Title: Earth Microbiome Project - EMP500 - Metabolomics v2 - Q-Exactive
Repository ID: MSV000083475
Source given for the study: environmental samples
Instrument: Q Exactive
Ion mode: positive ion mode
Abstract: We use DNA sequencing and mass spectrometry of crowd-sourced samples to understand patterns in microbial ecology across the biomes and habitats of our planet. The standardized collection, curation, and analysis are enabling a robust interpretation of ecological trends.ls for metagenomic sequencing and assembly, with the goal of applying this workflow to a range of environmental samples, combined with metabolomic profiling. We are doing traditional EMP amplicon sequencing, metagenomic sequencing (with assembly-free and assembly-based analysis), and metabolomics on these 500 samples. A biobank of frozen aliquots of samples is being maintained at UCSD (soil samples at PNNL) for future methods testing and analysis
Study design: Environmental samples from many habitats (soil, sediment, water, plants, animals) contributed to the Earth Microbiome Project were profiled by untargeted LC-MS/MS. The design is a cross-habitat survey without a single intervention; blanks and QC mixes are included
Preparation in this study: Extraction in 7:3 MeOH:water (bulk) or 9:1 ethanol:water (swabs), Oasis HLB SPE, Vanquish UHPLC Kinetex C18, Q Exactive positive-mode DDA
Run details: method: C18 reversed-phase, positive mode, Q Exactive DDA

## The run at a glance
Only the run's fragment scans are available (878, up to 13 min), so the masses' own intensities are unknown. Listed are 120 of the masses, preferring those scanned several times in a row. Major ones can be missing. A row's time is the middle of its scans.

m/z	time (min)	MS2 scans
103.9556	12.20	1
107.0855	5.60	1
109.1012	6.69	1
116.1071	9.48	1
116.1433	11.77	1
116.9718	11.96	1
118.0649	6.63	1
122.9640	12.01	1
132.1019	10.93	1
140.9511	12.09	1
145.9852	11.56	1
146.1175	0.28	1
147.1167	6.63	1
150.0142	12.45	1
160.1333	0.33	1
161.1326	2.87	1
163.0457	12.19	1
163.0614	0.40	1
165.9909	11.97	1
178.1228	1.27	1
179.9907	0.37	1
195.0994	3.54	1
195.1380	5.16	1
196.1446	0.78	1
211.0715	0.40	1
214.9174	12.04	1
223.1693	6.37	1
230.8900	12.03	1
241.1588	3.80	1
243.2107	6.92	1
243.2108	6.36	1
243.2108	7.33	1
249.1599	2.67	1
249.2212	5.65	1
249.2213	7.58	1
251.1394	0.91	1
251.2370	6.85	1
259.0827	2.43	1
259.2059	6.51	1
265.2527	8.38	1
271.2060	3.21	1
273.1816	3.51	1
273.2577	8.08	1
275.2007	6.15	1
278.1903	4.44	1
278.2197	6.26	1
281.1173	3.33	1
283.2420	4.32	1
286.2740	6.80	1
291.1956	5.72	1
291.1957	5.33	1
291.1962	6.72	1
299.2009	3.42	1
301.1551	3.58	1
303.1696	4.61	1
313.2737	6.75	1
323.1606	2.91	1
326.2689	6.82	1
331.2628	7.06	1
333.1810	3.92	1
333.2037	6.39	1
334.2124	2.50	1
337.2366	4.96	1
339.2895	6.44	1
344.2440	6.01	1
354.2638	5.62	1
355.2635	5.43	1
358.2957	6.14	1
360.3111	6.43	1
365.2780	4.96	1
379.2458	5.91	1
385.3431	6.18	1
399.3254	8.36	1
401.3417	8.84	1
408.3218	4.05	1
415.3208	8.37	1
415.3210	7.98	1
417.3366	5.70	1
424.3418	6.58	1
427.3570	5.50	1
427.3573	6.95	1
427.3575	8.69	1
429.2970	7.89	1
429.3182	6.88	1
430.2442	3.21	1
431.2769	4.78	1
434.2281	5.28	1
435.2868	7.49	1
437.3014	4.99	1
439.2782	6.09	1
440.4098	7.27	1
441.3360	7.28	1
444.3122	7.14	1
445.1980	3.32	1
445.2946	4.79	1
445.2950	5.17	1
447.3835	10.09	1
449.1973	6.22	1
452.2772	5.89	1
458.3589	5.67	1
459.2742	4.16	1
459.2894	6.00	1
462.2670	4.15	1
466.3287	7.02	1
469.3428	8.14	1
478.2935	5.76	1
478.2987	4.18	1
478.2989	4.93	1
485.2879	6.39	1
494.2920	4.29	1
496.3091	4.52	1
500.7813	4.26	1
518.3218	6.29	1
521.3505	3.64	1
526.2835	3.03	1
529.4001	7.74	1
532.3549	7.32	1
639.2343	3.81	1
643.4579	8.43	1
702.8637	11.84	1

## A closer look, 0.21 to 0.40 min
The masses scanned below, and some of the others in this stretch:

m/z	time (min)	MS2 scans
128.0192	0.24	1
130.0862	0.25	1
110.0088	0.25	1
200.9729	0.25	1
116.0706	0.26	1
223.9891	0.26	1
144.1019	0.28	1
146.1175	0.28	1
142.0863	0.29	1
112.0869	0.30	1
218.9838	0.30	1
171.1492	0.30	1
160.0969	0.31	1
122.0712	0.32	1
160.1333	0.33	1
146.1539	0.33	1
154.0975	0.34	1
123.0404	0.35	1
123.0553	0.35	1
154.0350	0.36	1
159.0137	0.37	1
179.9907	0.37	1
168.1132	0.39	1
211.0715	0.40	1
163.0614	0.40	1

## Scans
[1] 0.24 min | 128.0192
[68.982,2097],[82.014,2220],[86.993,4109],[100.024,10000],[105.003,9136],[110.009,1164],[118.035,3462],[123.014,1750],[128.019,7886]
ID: Probably not a sample metabolite as such: magnesium adduct ion, MgC3H6NO3+. Confidence 0.73.

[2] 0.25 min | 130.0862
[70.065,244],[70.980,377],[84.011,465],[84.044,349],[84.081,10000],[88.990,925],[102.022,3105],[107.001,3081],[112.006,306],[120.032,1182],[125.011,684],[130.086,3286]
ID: C6H12NO2+; most likely C6H11NO2 as [M+H]+. No structure assigned. Confidence 0.98. Class: Carboxylic acids and derivatives.
Chance of each structure for C6H11NO2 [M+H]+:
  Pipecolic acid, O=C(O)C1CCCCN1 12%
  cycloleucine, NC1(C(=O)O)CCCC1 5%
  2-iminohexanoic acid, CCCCC(=N)C(=O)O 3%
  none of these 80%
Peaks:
  130.086 C6H12NO2+ precursor
  84.081 C5H10N+ loss of CH2O2

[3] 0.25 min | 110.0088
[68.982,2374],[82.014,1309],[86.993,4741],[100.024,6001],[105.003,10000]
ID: Probably not a sample metabolite as such: magnesium adduct ion, MgC3H4NO2+. Confidence 0.97.

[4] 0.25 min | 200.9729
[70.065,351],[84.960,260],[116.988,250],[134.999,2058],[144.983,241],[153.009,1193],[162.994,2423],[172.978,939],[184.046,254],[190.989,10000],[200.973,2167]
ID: Probably not a sample metabolite as such: calcium adduct ion, CaC8H3NO3+. Confidence 0.93.

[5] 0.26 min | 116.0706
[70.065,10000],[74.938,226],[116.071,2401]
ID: Tentatively Proline, O=C(O)C1CCCN1 or a related isomer (C5H9NO2, [M+H]+). Confidence 0.62. Class: Carboxylic acids and derivatives.
Chance of each structure for C5H9NO2 [M+H]+:
  Proline, O=C(O)C1CCCN1 46%
  none of these 54%
Peaks:
  116.071 C5H10NO2+ precursor
  70.065 C4H8N+ loss of CH2O2

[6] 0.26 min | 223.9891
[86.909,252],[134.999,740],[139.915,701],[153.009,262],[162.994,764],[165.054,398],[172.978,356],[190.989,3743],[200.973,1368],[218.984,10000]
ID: Likely metal adduct ion. Confidence 0.58.

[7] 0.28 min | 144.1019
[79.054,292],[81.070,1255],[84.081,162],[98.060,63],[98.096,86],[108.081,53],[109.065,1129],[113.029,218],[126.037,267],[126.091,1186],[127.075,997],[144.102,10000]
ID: The ion is C7H14NO2+. Confidence 0.97.
Peaks:
  144.102 C7H14NO2+ precursor
  127.075 C7H11O2+ loss of NH3
  126.091 C7H12NO+ loss of H2O
  109.065 C7H9O+ loss of H2O + NH3
  108.081 C7H10N+ loss of 2 H2O
  98.096 C6H12N+ loss of CH2O2
  98.060 C5H8NO+ loss of C2H6O
  84.081 C5H10N+ loss of C2H4O2
  81.070 C6H9+ loss of CH5NO2
  79.054 C6H7+

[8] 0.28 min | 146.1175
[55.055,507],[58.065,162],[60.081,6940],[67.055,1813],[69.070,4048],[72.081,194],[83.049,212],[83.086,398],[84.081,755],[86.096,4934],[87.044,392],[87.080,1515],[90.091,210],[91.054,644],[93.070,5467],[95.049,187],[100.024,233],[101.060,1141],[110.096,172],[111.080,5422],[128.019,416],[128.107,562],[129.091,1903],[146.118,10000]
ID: The ion is C7H16NO2+. Confidence 1.00.
Peaks:
  146.118 C7H16NO2+ precursor
  129.091 C7H13O2+ loss of NH3
  111.080 C7H11O+ loss of H2O + NH3
  101.060 C5H9O2+ loss of C2H7N
  93.070 C7H9+ loss of 2 H2O + NH3
  87.080 C5H11O+ loss of C2H5NO
  87.044 C4H7O2+ loss of C3H9N
  83.086 C6H11+ loss of CH5NO2
  69.070 C5H9+ loss of C2H7NO2
  67.055 C5H7+
  55.055 C4H7+ loss of C3H9NO2

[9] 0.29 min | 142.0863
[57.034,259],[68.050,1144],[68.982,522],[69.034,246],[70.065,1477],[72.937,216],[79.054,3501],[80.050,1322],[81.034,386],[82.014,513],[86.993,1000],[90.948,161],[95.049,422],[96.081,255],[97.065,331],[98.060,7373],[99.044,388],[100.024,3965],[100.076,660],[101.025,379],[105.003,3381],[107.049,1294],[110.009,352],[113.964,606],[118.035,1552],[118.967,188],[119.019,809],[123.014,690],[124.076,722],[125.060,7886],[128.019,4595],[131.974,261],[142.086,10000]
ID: Ion formula probably C7H12NO2+. Confidence 0.85.
Peaks:
  142.086 C7H12NO2+ precursor
  125.060 C7H9O2+ loss of NH3
  124.076 C7H10NO+ loss of H2O
  107.049 C7H7O+ loss of H2O + NH3
  100.076 C5H10NO+ loss of C2H2O
  99.044 C5H7O2+ loss of C2H5N
  98.060 C5H8NO+ loss of C2H4O
  97.065 C6H9O+ loss of CH3NO
  95.049 C6H7O+ loss of CH5NO
  81.034 C5H5O+ loss of C2H7NO
  80.050 C5H6N+ loss of C2H6O2
  79.054 C6H7+ loss of CH5NO2
  70.065 C4H8N+ loss of C3H4O2
  68.050 C4H6N+ loss of C3H6O2

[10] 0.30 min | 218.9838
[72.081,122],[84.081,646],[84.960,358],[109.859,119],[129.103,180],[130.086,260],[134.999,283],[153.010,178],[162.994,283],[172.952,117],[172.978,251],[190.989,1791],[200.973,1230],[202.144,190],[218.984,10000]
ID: Likely inorganic or metal-containing ion. A better scan would help confirm this. Confidence 0.78.

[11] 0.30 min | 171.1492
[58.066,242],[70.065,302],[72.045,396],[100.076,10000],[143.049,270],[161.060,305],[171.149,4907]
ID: C9H19N2O+; most likely C9H18N2O as [M+H]+. No structure assigned. Confidence 0.71.
Chance of each structure for C9H18N2O [M+H]+:
  N-(3-pyrrolidin-1-ylpropyl)acetamide, CC(=O)NCCCN1CCCC1 (in silico) 11%
  none of these 89%
Peaks:
  171.149 C9H19N2O+ precursor
  100.076 C5H10NO+ loss of C4H9N

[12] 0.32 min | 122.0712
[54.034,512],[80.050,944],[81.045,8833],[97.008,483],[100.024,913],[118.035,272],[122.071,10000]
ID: The ion is C6H8N3+. Confidence 1.00.
Peaks:
  122.071 C6H8N3+ precursor
  81.045 C4H5N2+ loss of C2H3N
  80.050 C5H6N+ loss of CH2N2
  54.034 C3H4N+ loss of C3H4N2

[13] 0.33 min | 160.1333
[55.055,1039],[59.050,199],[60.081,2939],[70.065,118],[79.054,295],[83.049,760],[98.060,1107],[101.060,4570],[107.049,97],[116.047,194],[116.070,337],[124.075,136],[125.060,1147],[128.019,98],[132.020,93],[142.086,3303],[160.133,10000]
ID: The ion is C8H18NO2+. Confidence 0.99.
Peaks:
  160.133 C8H18NO2+ precursor
  116.070 C5H10NO2+ loss of C3H8
  101.060 C5H9O2+ loss of C3H9N
  98.060 C5H8NO+
  83.049 C5H7O+
  79.054 C6H7+
  60.081 C3H10N+
  59.050 C3H7O+
  55.055 C4H7+

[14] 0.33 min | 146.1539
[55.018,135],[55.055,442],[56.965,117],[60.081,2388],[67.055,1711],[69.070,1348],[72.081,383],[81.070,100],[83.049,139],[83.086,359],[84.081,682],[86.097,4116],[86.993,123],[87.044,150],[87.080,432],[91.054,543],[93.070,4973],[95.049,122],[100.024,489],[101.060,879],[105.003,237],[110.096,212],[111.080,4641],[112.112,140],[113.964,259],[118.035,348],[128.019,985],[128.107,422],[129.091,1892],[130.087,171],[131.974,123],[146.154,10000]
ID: Ion formula probably C8H20NO+.

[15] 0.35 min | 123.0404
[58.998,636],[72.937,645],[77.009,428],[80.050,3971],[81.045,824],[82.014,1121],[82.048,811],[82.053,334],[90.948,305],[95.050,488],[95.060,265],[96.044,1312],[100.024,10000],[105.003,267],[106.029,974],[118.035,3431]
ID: Probably not a sample metabolite as such: magnesium adduct ion, MgC4H7N2O+. Confidence 0.89.

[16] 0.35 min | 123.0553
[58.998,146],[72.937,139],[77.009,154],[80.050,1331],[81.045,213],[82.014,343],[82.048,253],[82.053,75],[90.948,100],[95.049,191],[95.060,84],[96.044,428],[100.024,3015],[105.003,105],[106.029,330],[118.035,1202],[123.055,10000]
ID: Ion formula probably C6H7N2O+.

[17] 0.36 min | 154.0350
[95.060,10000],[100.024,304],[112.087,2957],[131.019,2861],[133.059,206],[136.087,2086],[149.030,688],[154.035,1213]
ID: Unknown.

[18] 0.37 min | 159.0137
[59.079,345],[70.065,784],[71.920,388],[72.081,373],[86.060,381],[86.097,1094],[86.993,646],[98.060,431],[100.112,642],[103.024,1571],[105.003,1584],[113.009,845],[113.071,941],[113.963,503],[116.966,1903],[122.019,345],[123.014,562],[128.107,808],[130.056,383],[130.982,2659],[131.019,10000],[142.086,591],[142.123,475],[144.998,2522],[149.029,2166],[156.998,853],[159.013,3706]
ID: Mass differences fit CO to 131.019, C2H4 to 130.982, C3H6 to 116.966.

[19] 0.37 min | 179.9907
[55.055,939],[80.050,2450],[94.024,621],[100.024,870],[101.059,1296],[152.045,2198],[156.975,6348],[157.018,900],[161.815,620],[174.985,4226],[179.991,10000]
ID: Mass differences fit HPO3 to 100.024.

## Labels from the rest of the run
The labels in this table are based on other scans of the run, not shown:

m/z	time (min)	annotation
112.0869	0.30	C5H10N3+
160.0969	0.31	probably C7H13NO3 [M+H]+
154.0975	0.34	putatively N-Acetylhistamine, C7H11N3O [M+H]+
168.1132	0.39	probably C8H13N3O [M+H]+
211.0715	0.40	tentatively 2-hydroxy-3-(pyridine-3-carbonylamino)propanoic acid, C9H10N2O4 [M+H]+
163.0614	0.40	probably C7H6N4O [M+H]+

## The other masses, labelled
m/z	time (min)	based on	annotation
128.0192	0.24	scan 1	probably a magnesium adduct ion
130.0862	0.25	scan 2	probably C6H11NO2 [M+H]+
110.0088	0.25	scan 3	probably a magnesium adduct ion
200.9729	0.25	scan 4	probably a calcium adduct ion
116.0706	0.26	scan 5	tentatively Proline or an isomer, C5H9NO2 [M+H]+
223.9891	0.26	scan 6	probably a metal adduct ion
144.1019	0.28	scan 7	C7H14NO2+
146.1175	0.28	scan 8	C7H16NO2+
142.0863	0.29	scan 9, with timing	probably [M+H-H2O]+ of the molecule that gives 160.0969 (C7H13NO3)
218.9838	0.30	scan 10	probably an inorganic or metal-containing ion
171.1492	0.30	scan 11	probably C9H18N2O [M+H]+
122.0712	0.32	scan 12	C6H8N3+
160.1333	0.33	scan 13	C8H18NO2+
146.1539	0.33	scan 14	tentatively C8H20NO+
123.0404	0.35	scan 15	probably a magnesium adduct ion
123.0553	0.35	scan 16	tentatively C6H7N2O+
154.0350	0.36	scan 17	not assigned
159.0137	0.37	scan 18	not assigned
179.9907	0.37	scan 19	not assigned

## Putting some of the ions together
- At 0.31 min, 2 masses probably come from one molecule, C7H13NO3: 160.0969 [M+H]+ and 142.0863 [M+H-H2O]+.